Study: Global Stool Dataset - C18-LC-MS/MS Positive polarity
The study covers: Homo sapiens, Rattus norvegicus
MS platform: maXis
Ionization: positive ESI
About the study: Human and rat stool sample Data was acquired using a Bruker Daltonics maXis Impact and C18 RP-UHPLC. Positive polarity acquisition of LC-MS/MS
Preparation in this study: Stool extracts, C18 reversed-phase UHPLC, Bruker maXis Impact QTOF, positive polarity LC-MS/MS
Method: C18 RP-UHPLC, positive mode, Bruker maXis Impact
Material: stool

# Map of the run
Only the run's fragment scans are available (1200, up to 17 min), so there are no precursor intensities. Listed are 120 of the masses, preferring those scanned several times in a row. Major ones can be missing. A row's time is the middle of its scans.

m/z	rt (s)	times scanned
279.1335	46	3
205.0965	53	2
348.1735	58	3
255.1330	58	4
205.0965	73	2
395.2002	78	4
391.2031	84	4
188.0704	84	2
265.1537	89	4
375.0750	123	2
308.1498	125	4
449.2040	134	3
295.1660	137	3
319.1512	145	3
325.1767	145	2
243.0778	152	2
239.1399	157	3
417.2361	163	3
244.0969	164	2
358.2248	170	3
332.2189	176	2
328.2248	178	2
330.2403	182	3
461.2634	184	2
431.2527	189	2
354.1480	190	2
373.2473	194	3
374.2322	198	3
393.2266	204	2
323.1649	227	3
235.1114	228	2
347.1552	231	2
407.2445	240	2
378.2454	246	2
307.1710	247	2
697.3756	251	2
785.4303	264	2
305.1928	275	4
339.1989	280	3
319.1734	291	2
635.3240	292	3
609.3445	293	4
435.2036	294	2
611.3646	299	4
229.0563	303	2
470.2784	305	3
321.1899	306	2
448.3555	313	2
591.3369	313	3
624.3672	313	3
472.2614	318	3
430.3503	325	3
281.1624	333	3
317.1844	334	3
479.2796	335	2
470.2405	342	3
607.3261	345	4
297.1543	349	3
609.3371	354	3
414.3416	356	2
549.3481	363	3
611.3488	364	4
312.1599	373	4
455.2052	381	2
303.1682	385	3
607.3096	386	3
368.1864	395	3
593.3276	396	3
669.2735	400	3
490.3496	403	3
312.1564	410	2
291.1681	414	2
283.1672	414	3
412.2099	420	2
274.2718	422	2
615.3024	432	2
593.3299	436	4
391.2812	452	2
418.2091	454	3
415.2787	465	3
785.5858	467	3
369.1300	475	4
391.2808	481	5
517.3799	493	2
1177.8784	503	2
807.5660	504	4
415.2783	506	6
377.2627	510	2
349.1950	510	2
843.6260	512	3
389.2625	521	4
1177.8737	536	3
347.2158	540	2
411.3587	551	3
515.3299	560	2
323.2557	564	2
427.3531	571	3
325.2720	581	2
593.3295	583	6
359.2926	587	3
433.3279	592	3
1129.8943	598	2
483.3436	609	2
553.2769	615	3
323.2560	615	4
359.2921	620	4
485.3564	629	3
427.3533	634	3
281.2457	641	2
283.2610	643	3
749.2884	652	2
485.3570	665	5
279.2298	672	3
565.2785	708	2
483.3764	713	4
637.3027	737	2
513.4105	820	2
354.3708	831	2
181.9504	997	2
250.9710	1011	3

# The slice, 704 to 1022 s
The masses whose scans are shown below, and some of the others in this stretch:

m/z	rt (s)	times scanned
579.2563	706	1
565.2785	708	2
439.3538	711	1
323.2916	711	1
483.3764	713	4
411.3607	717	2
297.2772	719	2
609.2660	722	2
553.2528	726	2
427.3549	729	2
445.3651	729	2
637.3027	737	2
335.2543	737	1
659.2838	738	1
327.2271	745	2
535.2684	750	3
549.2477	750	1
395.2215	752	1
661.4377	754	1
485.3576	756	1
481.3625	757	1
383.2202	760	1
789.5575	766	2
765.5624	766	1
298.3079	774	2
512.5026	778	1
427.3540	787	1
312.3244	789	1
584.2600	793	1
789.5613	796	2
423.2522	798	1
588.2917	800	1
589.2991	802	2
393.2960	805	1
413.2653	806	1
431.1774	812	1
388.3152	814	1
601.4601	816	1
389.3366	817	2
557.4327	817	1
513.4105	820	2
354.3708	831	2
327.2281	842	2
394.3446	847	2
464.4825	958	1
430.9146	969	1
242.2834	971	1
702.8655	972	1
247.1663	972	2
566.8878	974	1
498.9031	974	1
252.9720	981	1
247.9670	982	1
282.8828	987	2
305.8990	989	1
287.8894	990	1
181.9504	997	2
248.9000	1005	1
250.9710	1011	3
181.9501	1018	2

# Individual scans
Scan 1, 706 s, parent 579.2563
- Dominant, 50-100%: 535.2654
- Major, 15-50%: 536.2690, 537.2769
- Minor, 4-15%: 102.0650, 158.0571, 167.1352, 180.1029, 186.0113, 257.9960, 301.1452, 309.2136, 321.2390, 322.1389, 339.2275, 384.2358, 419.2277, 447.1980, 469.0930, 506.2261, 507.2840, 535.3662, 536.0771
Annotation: Tentative composition C34H35N4O5+. Likely class: Tetrapyrroles and derivatives.
Structure candidates for C34H34N4O5 [M+H]+, most likely first:
- C=Cc1c(C)c2[nH]c1=Cc1[nH]c(c(CC)c1C)C=c1[nH]c3c(c1C)C(=O)C(C(=O)O)C=3c1[nH]c(c(C)c1CCC(=O)O)C=2: 40%
- none of these: 60%
Peak formulas, by exact mass:
- 102.0650 = C3H8N3O+
- 322.1389 = C15H20N3O5+
- 447.1980 = C25H27N4O4+
- 506.2261 = C33H32NO4+
- 535.2654 = C33H35N4O3+

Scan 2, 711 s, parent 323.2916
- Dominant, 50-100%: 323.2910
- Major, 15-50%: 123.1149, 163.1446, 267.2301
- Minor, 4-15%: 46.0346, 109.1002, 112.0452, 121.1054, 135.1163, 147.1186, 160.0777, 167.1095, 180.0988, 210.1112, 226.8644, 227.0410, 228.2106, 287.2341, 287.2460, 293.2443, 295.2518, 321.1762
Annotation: Tentative composition C21H39O2+.

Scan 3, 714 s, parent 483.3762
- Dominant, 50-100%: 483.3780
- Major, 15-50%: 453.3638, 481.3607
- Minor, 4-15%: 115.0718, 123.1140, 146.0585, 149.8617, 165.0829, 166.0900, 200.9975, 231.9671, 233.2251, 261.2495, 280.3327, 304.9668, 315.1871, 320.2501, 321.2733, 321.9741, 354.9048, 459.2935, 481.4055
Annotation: Tentative formulas, best first: C27H51N2O5+, score 0.13. Losses from the precursor: CH2O to 453.3638.

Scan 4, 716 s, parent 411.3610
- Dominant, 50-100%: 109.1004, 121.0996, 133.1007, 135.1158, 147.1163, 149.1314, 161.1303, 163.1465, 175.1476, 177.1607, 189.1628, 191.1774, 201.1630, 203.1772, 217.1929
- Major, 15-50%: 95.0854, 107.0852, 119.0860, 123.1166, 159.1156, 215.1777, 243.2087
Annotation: C29H47O+; most likely C29H46O as [M+H]+. No structure assigned. Likely class: Prenol lipids.
Structure candidates for C29H46O [M+H]+, most likely first:
- CC1(C)CCC2CCC3(C)C(=CCC4C5(C)CCC(=O)C(C)(C)C5CCC43C)C2C1: 29%
- CC1CCC2(C)CCC3(C)C(=CCC4C5(C)CCC(=O)C(C)C5CCC43C)C2C1C: 3%
- none of these: 68%
Peak formulas, by exact mass:
- 95.0854 = C7H11+
- 107.0852 = C8H11+
- 109.1004 = C8H13+
- 121.0996 = C9H13+
- 123.1166 = C9H15+
- 133.1007 = C10H13+
- 135.1158 = C10H15+
- 147.1163 = C11H15+
- 149.1314 = C11H17+
- 159.1156 = C12H15+
- 161.1303 = C12H17+
- 163.1465 = C12H19+
- 175.1476 = C13H19+
- 189.1628 = C14H21+
- 191.1774 = C14H23+
- 201.1630 = C15H21+
- 203.1772 = C15H23+
- 215.1777 = C16H23+
- 217.1929 = C16H25+
- 243.2087 = C18H27+

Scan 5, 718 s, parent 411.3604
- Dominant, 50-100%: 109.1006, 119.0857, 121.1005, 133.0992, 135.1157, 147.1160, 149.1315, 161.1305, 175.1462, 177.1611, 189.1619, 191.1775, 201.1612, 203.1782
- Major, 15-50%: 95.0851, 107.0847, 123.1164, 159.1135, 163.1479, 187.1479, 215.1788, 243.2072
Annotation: C29H47O+; most likely C29H46O as [M+H]+. No structure assigned. Likely class: Prenol lipids.
Structure candidates for C29H46O [M+H]+, most likely first:
- CC1(C)CCC2CCC3(C)C(=CCC4C5(C)CCC(=O)C(C)(C)C5CCC43C)C2C1: 29%
- CC1CCC2(C)CCC3(C)C(=CCC4C5(C)CCC(=O)C(C)C5CCC43C)C2C1C: 3%
- none of these: 68%
Peak formulas, by exact mass:
- 95.0851 = C7H11+
- 107.0847 = C8H11+
- 109.1006 = C8H13+
- 121.1005 = C9H13+
- 123.1164 = C9H15+
- 133.0992 = C10H13+
- 135.1157 = C10H15+
- 147.1160 = C11H15+
- 149.1315 = C11H17+
- 161.1305 = C12H17+
- 163.1479 = C12H19+
- 175.1462 = C13H19+
- 189.1619 = C14H21+
- 191.1775 = C14H23+
- 201.1612 = C15H21+
- 203.1782 = C15H23+
- 215.1788 = C16H23+

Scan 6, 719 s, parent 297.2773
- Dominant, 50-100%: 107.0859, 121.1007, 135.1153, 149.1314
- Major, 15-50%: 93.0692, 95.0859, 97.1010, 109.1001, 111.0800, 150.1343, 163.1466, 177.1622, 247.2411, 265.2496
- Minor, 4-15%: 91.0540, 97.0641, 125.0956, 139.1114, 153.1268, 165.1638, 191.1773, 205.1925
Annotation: Tentatively the lipid FA 18:1 methyl ester (C19H36O2, [M+H]+).
Peak formulas, by exact mass:
- 91.0540 = C7H7+
- 93.0692 = C7H9+
- 97.0641 = C6H9O+
- 97.1010 = C7H13+
- 109.1001 = C8H13+
- 111.0800 = C7H11O+
- 121.1007 = C9H13+
- 125.0956 = C8H13O+
- 135.1153 = C10H15+
- 139.1114 = C9H15O+
- 149.1314 = C11H17+
- 153.1268 = C10H17O+
- 163.1466 = C12H19+
- 247.2411 = C18H31+
- 265.2496 = C18H33O+

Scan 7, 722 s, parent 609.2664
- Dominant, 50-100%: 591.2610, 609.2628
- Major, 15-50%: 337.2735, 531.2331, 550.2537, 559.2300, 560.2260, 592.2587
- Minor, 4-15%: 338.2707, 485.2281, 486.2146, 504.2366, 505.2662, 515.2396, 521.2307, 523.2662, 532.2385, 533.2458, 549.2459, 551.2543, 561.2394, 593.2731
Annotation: Tentative composition C35H37N4O6+.

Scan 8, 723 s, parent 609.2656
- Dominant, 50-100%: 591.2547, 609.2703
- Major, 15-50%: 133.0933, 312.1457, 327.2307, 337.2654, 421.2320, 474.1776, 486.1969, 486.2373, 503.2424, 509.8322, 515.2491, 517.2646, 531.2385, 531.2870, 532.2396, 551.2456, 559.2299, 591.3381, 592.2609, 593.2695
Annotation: Tentative composition C35H37N4O6+.

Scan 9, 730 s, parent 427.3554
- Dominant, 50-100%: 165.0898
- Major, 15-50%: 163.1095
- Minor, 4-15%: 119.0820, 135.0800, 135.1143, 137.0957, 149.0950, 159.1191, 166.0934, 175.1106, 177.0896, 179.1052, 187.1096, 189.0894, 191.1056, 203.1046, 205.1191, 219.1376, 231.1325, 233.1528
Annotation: C29H47O2+; most likely C29H46O2 as [M+H]+. No structure assigned. Likely class: Prenol lipids.
Peak formulas, by exact mass:
- 135.0800 = C9H11O+
- 137.0957 = C9H13O+
- 149.0950 = C10H13O+
- 163.1095 = C11H15O+
- 165.0898 = C10H13O2+
- 175.1106 = C12H15O+
- 177.0896 = C11H13O2+
- 179.1052 = C11H15O2+
- 187.1096 = C13H15O+
- 189.0894 = C12H13O2+
- 191.1056 = C12H15O2+
- 203.1046 = C13H15O2+
- 219.1376 = C14H19O2+
- 233.1528 = C15H21O2+

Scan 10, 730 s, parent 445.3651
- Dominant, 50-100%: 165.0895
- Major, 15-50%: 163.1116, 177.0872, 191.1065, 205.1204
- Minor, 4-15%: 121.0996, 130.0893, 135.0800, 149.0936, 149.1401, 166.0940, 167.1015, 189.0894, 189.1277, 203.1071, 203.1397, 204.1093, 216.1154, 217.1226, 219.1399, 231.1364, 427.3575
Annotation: Tentative composition C29H49O3+. Likely class: Prenol lipids.
Structure candidates for C29H48O3 [M+H]+, most likely first:
- Cc1c(C)c2c(c(C)c1O)CC(=O)C(C)(CCCC(C)CCCC(C)CCCC(C)C)O2: 7%
- Cc1c(C)c2c(c(C)c1O)CCC(C)(CCCC(C)CCCC(C)CCCC1(C)CO1)O2 (in silico): 6%
- Cc1c(C)c2c(c(C)c1O)CCC(C)(CCCC(C)CCCC(C)CCCC(C)C=O)O2 (in silico): 5%
- none of these: 82%
Peak formulas, by exact mass:
- 121.0996 = C9H13+
- 135.0800 = C9H11O+
- 165.0895 = C10H13O2+
- 189.0894 = C12H13O2+
- 205.1204 = C13H17O2+
- 231.1364 = C15H19O2+

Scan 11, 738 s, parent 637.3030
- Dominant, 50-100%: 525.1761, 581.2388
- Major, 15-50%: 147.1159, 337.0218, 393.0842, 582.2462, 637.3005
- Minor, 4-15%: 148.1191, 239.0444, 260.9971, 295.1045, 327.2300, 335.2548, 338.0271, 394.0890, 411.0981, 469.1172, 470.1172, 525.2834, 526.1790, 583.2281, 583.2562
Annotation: Losses from the precursor: C4H8 to 581.2388. Small ions: 147.1159 C11H15+.

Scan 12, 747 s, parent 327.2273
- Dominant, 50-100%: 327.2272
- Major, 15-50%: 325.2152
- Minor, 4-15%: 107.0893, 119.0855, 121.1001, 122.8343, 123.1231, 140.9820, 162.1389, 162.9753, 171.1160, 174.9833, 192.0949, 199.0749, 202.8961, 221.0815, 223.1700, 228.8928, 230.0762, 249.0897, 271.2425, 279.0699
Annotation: Tentative composition C22H31O2+. This scan alone may not settle the call.

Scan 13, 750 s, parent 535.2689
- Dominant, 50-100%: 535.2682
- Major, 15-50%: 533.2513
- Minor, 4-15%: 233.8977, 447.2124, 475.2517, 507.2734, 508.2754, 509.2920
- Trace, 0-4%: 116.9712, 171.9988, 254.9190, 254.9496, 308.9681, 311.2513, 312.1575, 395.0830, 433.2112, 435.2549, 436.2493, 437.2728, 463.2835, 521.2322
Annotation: Losses from the precursor: CO to 507.2734.

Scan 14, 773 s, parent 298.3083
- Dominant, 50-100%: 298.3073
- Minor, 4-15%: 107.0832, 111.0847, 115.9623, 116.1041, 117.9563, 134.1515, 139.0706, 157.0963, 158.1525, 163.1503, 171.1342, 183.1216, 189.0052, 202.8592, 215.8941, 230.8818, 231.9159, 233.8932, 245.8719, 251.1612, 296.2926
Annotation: Tentative composition C19H40NO+.

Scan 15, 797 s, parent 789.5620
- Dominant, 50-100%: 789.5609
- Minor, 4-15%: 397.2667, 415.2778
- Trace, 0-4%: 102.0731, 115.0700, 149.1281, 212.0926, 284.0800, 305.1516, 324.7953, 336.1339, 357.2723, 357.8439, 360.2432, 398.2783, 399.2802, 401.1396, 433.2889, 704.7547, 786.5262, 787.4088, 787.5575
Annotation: Tentative composition C48H78NaO7+. This ion alone may not settle the call.

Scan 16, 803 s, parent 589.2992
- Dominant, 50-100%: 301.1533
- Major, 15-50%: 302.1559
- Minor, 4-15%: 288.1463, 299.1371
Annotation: Tentative composition C33H41N4O6+.
Peak formulas, by exact mass:
- 288.1463 = C19H18N3+
- 299.1371 = C17H19N2O3+
- 301.1533 = C17H21N2O3+

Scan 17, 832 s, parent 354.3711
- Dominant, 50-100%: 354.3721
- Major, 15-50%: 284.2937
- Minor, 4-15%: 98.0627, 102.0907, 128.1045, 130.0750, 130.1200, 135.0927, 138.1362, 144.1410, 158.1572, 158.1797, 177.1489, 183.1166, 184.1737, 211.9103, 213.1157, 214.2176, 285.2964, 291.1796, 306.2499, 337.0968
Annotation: [M+H]+ of C23H47NO; probably amylamine-C18:0, CCCCCCCCCCCCCCCCCC(=O)NCCCCC or a near isomer.

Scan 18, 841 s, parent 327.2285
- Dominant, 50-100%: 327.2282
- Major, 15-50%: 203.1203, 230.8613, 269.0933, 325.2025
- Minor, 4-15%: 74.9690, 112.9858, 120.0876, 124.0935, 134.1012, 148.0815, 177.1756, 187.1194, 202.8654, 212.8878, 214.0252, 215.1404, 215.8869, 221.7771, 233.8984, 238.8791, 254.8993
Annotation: Tentative composition C22H31O2+. This scan alone may not settle the call. Much of the strong signal is not assigned to this ion.

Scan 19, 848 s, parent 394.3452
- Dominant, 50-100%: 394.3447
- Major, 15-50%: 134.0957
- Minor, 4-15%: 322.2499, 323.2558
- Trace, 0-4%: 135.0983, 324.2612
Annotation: C28H44N+; most likely C28H43N as [M+H]+. No structure assigned. This scan alone may not settle the call.
Peak formulas, by exact mass:
- 134.0957 = C9H12N+
- 322.2499 = C23H32N+
- 394.3447 = C28H44N+ (precursor)

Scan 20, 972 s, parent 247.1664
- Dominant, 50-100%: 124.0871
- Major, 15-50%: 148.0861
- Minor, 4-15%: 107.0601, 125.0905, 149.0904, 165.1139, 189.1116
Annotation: Tentative composition C12H19N6+. This scan alone may not settle the call.

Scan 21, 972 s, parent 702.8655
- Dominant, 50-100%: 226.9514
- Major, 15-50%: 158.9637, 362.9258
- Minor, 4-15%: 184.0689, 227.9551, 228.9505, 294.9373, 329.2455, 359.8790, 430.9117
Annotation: Reads as salt cluster ion.

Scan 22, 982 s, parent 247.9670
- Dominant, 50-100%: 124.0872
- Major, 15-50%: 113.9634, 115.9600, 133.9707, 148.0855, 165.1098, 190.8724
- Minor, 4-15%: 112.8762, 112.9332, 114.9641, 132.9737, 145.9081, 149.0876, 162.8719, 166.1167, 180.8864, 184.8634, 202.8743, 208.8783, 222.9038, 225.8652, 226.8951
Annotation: Reads as inorganic or metal-containing ion.

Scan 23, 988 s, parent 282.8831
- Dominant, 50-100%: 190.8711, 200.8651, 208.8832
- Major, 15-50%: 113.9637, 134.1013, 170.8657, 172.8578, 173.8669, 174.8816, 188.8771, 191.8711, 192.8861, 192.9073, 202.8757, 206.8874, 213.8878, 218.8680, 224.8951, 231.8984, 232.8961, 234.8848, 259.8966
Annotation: Reads as inorganic or metal-containing ion.

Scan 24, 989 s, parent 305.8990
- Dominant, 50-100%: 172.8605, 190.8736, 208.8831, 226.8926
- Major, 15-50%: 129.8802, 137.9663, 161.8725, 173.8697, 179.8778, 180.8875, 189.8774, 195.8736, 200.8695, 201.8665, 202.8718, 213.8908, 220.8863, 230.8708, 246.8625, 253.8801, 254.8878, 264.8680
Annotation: Reads as inorganic or metal-containing ion.

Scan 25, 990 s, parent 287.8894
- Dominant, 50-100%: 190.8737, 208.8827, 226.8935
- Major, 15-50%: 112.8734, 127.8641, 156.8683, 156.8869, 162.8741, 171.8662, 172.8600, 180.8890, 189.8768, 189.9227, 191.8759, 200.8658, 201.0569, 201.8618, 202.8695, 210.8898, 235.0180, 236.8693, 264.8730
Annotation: Reads as inorganic or metal-containing ion.

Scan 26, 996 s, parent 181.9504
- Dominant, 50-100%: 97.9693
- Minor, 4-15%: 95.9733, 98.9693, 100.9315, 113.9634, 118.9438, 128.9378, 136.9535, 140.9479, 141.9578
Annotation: Reads as inorganic or metal-containing ion.

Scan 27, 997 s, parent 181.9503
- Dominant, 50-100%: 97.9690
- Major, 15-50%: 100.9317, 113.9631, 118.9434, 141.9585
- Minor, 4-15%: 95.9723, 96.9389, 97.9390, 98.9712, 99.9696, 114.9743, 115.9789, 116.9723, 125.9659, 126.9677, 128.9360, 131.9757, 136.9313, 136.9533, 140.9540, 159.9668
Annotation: Reads as inorganic or metal-containing ion.

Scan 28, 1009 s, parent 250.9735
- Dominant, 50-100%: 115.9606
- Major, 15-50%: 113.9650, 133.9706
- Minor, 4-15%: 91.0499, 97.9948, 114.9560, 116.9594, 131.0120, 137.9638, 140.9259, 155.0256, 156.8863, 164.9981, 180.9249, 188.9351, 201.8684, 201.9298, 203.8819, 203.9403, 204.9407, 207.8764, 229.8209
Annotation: Reads as inorganic or metal-containing ion.

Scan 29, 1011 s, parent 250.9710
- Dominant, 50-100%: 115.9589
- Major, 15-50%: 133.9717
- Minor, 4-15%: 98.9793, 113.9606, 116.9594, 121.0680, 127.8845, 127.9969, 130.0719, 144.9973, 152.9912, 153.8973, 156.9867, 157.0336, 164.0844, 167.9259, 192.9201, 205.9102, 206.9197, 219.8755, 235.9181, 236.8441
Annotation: Reads as inorganic or metal-containing ion.

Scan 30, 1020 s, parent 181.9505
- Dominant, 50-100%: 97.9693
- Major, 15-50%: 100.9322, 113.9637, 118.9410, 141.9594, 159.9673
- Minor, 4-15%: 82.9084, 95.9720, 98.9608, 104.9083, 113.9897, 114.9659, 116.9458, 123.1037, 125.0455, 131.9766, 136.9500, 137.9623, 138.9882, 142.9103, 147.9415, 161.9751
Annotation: Reads as inorganic or metal-containing ion.

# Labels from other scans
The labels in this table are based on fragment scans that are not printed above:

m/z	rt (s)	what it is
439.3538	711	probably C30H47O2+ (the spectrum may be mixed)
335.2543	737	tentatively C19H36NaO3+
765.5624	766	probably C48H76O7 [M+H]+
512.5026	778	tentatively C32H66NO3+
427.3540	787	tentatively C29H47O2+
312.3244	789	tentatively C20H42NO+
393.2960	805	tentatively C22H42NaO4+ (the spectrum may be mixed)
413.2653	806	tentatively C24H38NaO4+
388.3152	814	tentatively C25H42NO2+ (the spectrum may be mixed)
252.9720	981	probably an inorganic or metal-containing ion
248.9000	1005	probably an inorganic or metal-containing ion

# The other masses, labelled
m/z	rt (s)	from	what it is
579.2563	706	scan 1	tentatively C34H35N4O5+
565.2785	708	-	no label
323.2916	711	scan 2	tentatively C21H39O2+
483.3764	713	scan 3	no label
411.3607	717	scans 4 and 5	probably C29H46O [M+H]+
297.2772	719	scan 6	tentatively FA 18:1 methyl ester, C19H36O2 [M+H]+
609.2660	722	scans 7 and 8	tentatively C35H37N4O6+
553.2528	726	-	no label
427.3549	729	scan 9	probably C29H46O2 [M+H]+
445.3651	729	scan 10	tentatively C29H49O3+
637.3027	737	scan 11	no label
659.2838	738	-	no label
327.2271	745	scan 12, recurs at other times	tentatively C22H31O2+ (perhaps background, or a peak's tail)
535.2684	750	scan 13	no label
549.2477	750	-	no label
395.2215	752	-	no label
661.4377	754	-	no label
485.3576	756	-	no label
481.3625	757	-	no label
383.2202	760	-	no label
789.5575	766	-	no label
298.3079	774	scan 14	tentatively C19H40NO+
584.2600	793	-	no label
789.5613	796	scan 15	tentatively C48H78NaO7+
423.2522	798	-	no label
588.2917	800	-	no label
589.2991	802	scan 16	tentatively C33H41N4O6+
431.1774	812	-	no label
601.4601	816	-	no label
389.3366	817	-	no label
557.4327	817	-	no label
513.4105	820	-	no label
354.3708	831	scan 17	likely amylamine-C18:0 or an isomer, C23H47NO [M+H]+
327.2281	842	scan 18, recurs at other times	tentatively C22H31O2+ (the spectrum may be mixed) (perhaps background, or a peak's tail)
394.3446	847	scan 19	probably C28H43N [M+H]+
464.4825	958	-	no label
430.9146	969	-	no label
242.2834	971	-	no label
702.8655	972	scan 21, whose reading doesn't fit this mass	no label
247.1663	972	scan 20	tentatively C12H19N6+
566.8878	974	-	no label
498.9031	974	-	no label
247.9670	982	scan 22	probably an inorganic or metal-containing ion
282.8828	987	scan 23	probably an inorganic or metal-containing ion
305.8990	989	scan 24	probably an inorganic or metal-containing ion
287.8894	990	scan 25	probably an inorganic or metal-containing ion
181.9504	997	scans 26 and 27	probably an inorganic or metal-containing ion
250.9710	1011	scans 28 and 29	probably an inorganic or metal-containing ion
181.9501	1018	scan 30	probably an inorganic or metal-containing ion